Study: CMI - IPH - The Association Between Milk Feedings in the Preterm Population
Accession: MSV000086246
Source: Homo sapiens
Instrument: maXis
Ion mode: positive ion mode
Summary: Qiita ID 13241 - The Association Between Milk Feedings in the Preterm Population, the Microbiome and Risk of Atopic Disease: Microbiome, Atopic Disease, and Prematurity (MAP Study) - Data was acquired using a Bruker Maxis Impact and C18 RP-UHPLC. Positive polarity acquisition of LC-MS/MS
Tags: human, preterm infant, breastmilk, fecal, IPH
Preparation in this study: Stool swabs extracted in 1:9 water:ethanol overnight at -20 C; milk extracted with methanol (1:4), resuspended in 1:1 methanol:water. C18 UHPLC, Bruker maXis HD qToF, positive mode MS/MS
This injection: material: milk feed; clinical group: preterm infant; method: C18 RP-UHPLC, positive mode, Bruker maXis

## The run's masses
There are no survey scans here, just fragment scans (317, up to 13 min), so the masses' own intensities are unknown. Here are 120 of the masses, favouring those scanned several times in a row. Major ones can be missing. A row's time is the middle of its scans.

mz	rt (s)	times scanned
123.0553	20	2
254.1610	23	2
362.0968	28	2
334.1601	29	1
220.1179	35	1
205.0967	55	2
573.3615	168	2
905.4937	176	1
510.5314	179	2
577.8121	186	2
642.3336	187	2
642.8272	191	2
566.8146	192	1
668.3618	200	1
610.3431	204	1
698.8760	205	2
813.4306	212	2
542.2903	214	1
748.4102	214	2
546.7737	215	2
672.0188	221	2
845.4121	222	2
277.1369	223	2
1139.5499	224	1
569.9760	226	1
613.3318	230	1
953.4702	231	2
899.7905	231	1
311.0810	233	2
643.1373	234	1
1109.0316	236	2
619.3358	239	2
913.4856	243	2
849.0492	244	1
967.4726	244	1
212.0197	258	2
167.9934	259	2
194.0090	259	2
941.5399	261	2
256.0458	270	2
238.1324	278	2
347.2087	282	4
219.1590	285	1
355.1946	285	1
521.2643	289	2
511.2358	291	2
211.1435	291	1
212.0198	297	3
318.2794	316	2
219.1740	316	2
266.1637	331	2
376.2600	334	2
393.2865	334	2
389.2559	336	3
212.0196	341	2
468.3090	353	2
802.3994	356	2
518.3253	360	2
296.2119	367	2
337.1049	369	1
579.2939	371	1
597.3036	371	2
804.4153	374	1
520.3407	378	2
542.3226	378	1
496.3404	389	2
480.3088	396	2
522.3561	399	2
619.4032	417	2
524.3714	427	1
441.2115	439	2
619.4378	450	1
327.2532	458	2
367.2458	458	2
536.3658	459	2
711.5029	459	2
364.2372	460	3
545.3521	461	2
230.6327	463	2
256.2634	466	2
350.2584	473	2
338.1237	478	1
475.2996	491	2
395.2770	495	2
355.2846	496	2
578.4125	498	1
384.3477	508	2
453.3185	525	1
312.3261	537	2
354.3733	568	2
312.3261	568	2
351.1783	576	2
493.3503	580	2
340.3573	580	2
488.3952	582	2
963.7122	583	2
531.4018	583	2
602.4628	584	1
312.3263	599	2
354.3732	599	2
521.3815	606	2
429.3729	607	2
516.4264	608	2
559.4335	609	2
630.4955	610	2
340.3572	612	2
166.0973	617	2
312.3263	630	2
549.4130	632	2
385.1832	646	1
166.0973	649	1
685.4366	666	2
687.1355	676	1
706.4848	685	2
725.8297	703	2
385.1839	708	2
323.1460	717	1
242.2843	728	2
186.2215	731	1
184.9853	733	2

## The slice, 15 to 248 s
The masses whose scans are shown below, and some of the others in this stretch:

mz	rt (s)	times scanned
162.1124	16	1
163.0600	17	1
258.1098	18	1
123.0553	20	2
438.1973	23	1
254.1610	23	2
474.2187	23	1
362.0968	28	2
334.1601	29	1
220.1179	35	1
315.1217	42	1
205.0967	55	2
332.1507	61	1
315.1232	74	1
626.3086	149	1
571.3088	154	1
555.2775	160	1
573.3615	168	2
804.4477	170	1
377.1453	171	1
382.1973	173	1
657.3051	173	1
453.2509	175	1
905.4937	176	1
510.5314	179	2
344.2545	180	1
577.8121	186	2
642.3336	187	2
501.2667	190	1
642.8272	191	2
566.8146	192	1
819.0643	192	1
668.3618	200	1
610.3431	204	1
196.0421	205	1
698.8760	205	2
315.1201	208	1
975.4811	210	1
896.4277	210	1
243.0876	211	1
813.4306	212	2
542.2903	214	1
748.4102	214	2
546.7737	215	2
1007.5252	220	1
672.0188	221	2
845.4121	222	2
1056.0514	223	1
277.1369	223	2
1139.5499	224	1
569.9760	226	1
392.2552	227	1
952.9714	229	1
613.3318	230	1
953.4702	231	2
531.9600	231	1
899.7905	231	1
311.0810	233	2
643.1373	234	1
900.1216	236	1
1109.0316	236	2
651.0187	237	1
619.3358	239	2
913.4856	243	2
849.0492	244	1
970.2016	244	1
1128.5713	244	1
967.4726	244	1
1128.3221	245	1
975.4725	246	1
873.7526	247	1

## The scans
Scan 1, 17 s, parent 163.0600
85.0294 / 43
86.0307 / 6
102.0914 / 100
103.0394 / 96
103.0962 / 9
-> Precursor loses C2H4O2 to 103.0394. Composition C6H11O5+; not identified further.

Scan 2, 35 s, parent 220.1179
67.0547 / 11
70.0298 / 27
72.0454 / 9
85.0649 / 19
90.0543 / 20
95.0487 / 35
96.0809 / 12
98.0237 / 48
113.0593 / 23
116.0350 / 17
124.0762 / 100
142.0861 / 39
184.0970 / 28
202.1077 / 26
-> Tentative: pantothenic acid (C9H17NO5, [M+H]+), CC(C)(CO)C(O)C(=O)NCCC(=O)O, or a close isomer.

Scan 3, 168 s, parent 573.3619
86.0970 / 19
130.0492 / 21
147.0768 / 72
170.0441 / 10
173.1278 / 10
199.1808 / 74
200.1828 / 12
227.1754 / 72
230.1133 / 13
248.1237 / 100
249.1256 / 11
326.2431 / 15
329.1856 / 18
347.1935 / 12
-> Tentatively CCC(C)C(NC(=O)C(N)CC(C)C)C(=O)NC(C(=O)NC(C(=O)NC(CCC(N)=O)C(=O)O)C(C)O)C(C)C or a related isomer (C26H48N6O8, [M+H]+).
Ranked candidates for C26H48N6O8 [M+H]+: CCC(C)C(NC(=O)C(N)CC(C)C)C(=O)NC(C(=O)NC(C(=O)NC(CCC(N)=O)C(=O)O)C(C)O)C(C)C 25% | none of these 75%

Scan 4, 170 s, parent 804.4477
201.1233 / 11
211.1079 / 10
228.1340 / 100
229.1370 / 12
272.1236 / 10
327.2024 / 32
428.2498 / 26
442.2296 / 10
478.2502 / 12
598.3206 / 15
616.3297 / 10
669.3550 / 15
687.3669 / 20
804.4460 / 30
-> Ion C34H62N9O13+, likely [M+H]+ of C34H61N9O13; structure open.
Ranked candidates for C34H61N9O13 [M+H]+: CC(NC(=O)C(NC(=O)C(CO)NC(=O)C(NC(=O)C(NC(=O)C(CCC(N)=O)NC(=O)C(N)C(C)C)C(C)C)C(C)O)C(C)O)C(=O)NC(C(=O)O)C(C)C (in silico) 13% | none of these 87%

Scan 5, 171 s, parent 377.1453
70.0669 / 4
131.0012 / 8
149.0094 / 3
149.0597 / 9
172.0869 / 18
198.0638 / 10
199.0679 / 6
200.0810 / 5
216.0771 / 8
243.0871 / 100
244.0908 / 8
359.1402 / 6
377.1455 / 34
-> [M+H]+ of C17H20N4O6. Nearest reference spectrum Riboflavin, Cc1cc2nc3c(=O)[nH]c(=O)nc-3n(CC(O)C(O)C(O)CO)c2cc1C; the fit is partial, so an isomer is as likely.

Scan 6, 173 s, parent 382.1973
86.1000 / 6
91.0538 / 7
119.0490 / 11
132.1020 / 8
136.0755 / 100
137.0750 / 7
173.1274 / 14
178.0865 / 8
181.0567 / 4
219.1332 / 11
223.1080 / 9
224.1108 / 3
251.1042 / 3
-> Ion C18H28N3O6+, likely [M+H]+ of C18H27N3O6; structure open.

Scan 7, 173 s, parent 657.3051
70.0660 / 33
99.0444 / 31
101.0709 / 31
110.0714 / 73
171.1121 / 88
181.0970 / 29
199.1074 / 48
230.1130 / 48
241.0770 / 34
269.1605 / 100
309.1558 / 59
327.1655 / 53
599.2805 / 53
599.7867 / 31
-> C33H38FN10O4+ fits the precursor's mass; [M+H]+ of C33H37FN10O4. Structure not assigned.

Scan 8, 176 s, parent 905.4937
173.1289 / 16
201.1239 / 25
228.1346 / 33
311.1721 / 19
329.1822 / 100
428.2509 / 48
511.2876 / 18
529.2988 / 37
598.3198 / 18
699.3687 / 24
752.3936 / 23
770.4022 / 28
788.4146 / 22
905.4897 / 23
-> Ion C38H69N10O15+, likely [M+H]+ of C38H68N10O15; structure open.
Ranked candidates for C38H68N10O15 [M+H]+: CC(NC(=O)C(NC(=O)C(CO)NC(=O)C(NC(=O)C(NC(=O)C(CCC(N)=O)NC(=O)C(NC(=O)C(N)C(C)O)C(C)C)C(C)C)C(C)O)C(C)O)C(=O)NC(C(=O)O)C(C)C 10% | CC(C)CC(NC(=O)C(N)CO)C(=O)NC(CCC(N)=O)C(=O)NC(C(=O)NC(C(=O)NC(CO)C(=O)NC(C(=O)NC(C)C(=O)NC(C(=O)O)C(C)C)C(C)O)C(C)O)C(C)C (in silico) 4% | none of these 86%

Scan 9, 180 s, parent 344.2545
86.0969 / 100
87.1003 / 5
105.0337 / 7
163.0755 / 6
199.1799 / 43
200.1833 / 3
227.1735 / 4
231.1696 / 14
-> Ion C17H34N3O4+, likely [M+H]+ of C17H33N3O4; structure open.
Ranked candidates for C17H33N3O4 [M+H]+: Ile-Ile-Val, CCC(C)C(N)C(=O)NC(C(=O)NC(C(=O)O)C(C)C)C(C)CC 18% | Leu-Ile-Val, CCC(C)C(NC(=O)C(N)CC(C)C)C(=O)NC(C(=O)O)C(C)C 7% | Ile-Leu-Val, CCC(C)C(N)C(=O)NC(CC(C)C)C(=O)NC(C(=O)O)C(C)C 7% | Leu-Leu-Val, CC(C)CC(N)C(=O)NC(CC(C)C)C(=O)NC(C(=O)O)C(C)C 5% | none of these 63%

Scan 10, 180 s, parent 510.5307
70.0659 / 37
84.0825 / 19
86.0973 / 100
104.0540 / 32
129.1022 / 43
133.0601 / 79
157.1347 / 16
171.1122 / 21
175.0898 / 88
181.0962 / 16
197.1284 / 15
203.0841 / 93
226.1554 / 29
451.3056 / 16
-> Fragments with one fitting formula: 129.1022 C6H13N2O+.

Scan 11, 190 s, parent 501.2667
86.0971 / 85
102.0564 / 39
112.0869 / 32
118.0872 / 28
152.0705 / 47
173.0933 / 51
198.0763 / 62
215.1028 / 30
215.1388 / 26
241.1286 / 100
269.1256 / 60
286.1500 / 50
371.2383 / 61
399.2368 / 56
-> Fragments with one fitting formula: 152.0705 C8H10NO2+, 112.0869 C5H10N3+, 86.0971 C5H12N+. Possible markers: 86.0971 (leucine or isoleucine immonium).

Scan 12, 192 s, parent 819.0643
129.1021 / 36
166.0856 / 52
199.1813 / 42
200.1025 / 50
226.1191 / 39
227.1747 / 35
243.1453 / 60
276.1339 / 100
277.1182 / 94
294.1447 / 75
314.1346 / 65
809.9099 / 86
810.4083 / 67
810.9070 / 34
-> Fragments with one fitting formula: 129.1021 C6H13N2O+.

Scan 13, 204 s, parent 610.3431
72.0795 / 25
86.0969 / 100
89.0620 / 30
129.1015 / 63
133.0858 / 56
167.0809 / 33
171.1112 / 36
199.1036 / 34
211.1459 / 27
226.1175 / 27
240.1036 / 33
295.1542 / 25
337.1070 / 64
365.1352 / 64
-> Fragments with one fitting formula: 133.0858 C6H13O3+, 86.0969 C5H12N+. Possible markers: 133.0858 (polyethylene glycol unit), 86.0969 (leucine or isoleucine immonium).

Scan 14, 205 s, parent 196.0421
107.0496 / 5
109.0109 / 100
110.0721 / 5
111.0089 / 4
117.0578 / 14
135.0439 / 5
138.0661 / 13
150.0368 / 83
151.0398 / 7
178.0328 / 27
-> Ion C9H10NO2S+, likely [M+H]+ of C9H9NO2S; structure open.
Ranked candidates for C9H9NO2S [M+H]+: 3-(2-hydroxyethyl)-1,3-benzothiazol-2-one, O=c1sc2ccccc2n1CCO 11% | none of these 89%

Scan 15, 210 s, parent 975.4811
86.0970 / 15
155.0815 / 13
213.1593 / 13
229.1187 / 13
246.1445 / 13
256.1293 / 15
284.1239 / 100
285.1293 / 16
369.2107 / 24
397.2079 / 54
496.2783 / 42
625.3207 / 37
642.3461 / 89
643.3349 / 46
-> Fragments with one fitting formula: 155.0815 C7H11N2O2+, 86.0970 C5H12N+.

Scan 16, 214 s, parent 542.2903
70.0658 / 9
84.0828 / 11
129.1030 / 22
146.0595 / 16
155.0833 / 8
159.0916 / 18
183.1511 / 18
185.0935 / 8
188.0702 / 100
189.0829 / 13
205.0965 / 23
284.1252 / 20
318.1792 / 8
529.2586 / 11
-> Fragments with one fitting formula: 159.0916 C10H11N2+, 70.0658 C4H8N+. Possible markers: 159.0916 (tryptophan immonium).

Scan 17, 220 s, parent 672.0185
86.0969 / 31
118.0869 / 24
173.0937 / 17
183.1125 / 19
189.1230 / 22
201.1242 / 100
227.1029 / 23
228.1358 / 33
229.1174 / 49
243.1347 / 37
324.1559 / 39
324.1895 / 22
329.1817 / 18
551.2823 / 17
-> Fragments with one fitting formula: 118.0869 C5H12NO2+, 86.0969 C5H12N+. Possible markers: 86.0969 (leucine or isoleucine immonium).

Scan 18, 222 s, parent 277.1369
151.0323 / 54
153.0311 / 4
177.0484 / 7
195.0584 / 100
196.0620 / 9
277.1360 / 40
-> Ion C15H21N2OS+, likely [M+H]+ of C15H20N2OS; structure open.
Ranked candidates for C15H20N2OS [M+H]+: 2-(2-cyclohexylsulfanylbenzimidazol-1-yl)ethanol, OCCn1c(SC2CCCCC2)nc2ccccc21 36% | none of these 64%

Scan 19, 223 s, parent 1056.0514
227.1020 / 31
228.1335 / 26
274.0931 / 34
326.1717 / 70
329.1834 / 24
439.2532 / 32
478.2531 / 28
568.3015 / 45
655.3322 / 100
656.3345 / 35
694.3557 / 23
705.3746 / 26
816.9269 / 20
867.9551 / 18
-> Unassigned.

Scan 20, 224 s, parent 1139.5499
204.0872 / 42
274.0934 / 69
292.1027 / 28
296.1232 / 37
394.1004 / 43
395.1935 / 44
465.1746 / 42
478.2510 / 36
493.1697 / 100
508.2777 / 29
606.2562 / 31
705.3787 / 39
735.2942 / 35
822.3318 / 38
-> No annotation.

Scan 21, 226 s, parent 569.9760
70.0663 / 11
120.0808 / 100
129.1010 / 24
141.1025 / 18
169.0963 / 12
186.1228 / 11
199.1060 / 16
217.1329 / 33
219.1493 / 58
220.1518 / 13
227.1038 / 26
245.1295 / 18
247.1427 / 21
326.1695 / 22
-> Fragments with one fitting formula: 141.1025 C7H13N2O+, 120.0808 C8H10N+. Possible markers: 120.0808 (phenylalanine immonium).

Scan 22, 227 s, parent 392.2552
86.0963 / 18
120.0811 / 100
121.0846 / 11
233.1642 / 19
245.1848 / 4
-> Tentatively Phe-Leu-Ile, CCC(C)C(NC(=O)C(CC(C)C)NC(=O)C(N)Cc1ccccc1)C(=O)O or a related isomer (C21H33N3O4, [M+H]+).

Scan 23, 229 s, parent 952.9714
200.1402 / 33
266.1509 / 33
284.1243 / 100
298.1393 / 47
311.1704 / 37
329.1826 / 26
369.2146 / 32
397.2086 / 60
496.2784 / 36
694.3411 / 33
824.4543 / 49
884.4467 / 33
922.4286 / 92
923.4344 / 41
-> Not annotated.

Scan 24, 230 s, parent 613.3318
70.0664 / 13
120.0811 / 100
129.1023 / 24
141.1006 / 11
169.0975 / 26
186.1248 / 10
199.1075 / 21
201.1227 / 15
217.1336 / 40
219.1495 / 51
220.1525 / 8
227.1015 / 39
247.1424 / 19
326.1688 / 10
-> Fragments with one fitting formula: 169.0975 C8H13N2O2+, 129.1023 C6H13N2O+, 120.0811 C8H10N+. Possible markers: 120.0811 (phenylalanine immonium).

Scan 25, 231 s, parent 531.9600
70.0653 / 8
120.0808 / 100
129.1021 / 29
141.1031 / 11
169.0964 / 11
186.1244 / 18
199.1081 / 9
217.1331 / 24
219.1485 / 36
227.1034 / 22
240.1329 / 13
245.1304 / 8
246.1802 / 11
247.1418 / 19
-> Fragments with one fitting formula: 129.1021 C6H13N2O+, 120.0808 C8H10N+, 70.0653 C4H8N+. Possible markers: 120.0808 (phenylalanine immonium).

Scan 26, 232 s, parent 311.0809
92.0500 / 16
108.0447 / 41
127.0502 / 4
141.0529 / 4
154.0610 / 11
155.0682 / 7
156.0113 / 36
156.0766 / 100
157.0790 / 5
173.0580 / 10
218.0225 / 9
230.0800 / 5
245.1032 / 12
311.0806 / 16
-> Composition C12H15N4O4S+; not identified further. Likely class: Benzene and substituted derivatives.

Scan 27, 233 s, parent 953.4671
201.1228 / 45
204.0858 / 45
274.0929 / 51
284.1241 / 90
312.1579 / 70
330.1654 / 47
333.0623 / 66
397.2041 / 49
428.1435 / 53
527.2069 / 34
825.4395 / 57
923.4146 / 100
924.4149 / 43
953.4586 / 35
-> Unassigned.

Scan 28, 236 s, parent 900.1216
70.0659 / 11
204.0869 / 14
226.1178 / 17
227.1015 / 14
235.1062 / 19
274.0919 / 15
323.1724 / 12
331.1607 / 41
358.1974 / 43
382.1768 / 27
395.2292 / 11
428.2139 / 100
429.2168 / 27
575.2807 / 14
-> Unassigned.

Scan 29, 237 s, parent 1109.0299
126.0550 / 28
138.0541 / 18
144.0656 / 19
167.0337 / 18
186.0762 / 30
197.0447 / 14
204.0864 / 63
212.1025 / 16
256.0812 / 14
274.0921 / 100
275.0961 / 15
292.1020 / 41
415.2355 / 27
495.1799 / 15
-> Fragments with one fitting formula: 144.0656 C6H10NO3+, 126.0550 C6H8NO2+.

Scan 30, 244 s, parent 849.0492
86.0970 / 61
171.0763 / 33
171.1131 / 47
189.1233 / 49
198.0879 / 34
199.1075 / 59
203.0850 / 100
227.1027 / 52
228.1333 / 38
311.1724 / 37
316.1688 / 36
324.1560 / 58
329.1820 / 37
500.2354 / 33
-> Fragments with one fitting formula: 171.1131 C8H15N2O2+, 171.0763 C7H11N2O3+, 86.0970 C5H12N+. Possible markers: 86.0970 (leucine or isoleucine immonium).

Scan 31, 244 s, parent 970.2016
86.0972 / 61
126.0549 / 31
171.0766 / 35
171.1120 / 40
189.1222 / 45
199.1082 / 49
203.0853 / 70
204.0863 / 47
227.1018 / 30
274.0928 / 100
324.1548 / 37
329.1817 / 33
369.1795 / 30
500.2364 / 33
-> Fragments with one fitting formula: 171.0766 C7H11N2O3+, 126.0549 C6H8NO2+.

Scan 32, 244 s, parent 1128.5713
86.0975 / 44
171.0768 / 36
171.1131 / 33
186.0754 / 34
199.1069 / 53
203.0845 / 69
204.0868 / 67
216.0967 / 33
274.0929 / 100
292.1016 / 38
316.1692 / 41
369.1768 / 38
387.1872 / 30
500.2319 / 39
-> Fragments with one fitting formula: 171.1131 C8H15N2O2+, 171.0768 C7H11N2O3+.

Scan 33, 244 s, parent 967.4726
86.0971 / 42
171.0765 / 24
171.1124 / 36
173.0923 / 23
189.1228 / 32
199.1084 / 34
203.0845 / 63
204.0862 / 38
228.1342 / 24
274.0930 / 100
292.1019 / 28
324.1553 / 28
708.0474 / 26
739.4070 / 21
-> Fragments with one fitting formula: 173.0923 C7H13N2O3+, 171.0765 C7H11N2O3+, 86.0971 C5H12N+. Possible markers: 86.0971 (leucine or isoleucine immonium).

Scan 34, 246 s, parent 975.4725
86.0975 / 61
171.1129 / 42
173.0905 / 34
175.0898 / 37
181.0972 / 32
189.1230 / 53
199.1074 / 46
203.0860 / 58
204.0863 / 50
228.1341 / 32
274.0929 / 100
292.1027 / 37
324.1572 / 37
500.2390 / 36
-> Fragments with one fitting formula: 171.1129 C8H15N2O2+.

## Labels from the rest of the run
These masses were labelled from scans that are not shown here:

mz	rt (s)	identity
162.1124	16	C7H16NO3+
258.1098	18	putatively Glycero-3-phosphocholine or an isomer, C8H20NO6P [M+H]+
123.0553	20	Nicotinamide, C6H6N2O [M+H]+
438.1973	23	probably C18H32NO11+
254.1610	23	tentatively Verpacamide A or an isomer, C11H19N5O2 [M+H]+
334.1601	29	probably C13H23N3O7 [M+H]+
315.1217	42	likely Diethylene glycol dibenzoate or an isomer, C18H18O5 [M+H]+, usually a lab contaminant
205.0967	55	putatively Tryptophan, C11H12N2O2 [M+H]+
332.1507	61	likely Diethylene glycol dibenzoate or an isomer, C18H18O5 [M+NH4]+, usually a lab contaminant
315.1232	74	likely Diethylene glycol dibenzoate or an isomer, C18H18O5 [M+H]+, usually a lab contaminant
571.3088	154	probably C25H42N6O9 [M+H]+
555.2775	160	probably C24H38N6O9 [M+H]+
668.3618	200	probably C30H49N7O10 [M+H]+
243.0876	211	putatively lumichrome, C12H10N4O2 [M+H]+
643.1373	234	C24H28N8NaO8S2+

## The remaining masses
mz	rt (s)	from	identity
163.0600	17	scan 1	C6H11O5+
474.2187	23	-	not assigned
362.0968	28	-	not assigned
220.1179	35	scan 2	tentatively pantothenic acid or an isomer, C9H17NO5 [M+H]+
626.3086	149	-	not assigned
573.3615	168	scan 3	tentatively CCC(C)C(NC(=O)C(N)CC(C)C)C(=O)NC(C(=O)NC(C(=O)NC(CCC(N)=O)C(=O)O)C(C)O)C(C)C or an isomer, C26H48N6O8 [M+H]+
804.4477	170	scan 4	probably C34H61N9O13 [M+H]+
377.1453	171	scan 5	tentatively Riboflavin or an isomer, C17H20N4O6 [M+H]+
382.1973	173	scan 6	probably C18H27N3O6 [M+H]+
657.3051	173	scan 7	probably C33H37FN10O4 [M+H]+
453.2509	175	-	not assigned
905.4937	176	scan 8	probably C38H68N10O15 [M+H]+
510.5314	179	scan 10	not assigned
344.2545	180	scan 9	probably C17H33N3O4 [M+H]+
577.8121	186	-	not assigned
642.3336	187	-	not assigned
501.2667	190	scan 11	not assigned
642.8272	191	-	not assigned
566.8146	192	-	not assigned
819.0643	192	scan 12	not assigned
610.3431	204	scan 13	not assigned
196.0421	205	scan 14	probably C9H9NO2S [M+H]+
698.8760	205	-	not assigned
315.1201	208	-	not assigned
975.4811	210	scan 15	not assigned
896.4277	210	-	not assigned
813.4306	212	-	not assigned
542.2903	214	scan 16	not assigned
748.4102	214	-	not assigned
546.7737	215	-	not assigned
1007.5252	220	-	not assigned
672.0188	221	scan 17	not assigned
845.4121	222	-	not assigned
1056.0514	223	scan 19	not assigned
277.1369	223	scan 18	probably C15H20N2OS [M+H]+
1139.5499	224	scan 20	not assigned
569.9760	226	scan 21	not assigned
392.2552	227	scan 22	tentatively Phe-Leu-Ile or an isomer, C21H33N3O4 [M+H]+
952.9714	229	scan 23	not assigned
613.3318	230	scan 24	not assigned
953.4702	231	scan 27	not assigned
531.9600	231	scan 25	not assigned
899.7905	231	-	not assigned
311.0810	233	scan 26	C12H15N4O4S+
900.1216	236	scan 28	not assigned
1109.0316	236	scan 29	not assigned
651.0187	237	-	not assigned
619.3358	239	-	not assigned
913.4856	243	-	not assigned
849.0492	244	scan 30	not assigned
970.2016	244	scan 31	not assigned
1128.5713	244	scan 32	not assigned
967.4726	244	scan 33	not assigned
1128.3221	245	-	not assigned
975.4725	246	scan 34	not assigned
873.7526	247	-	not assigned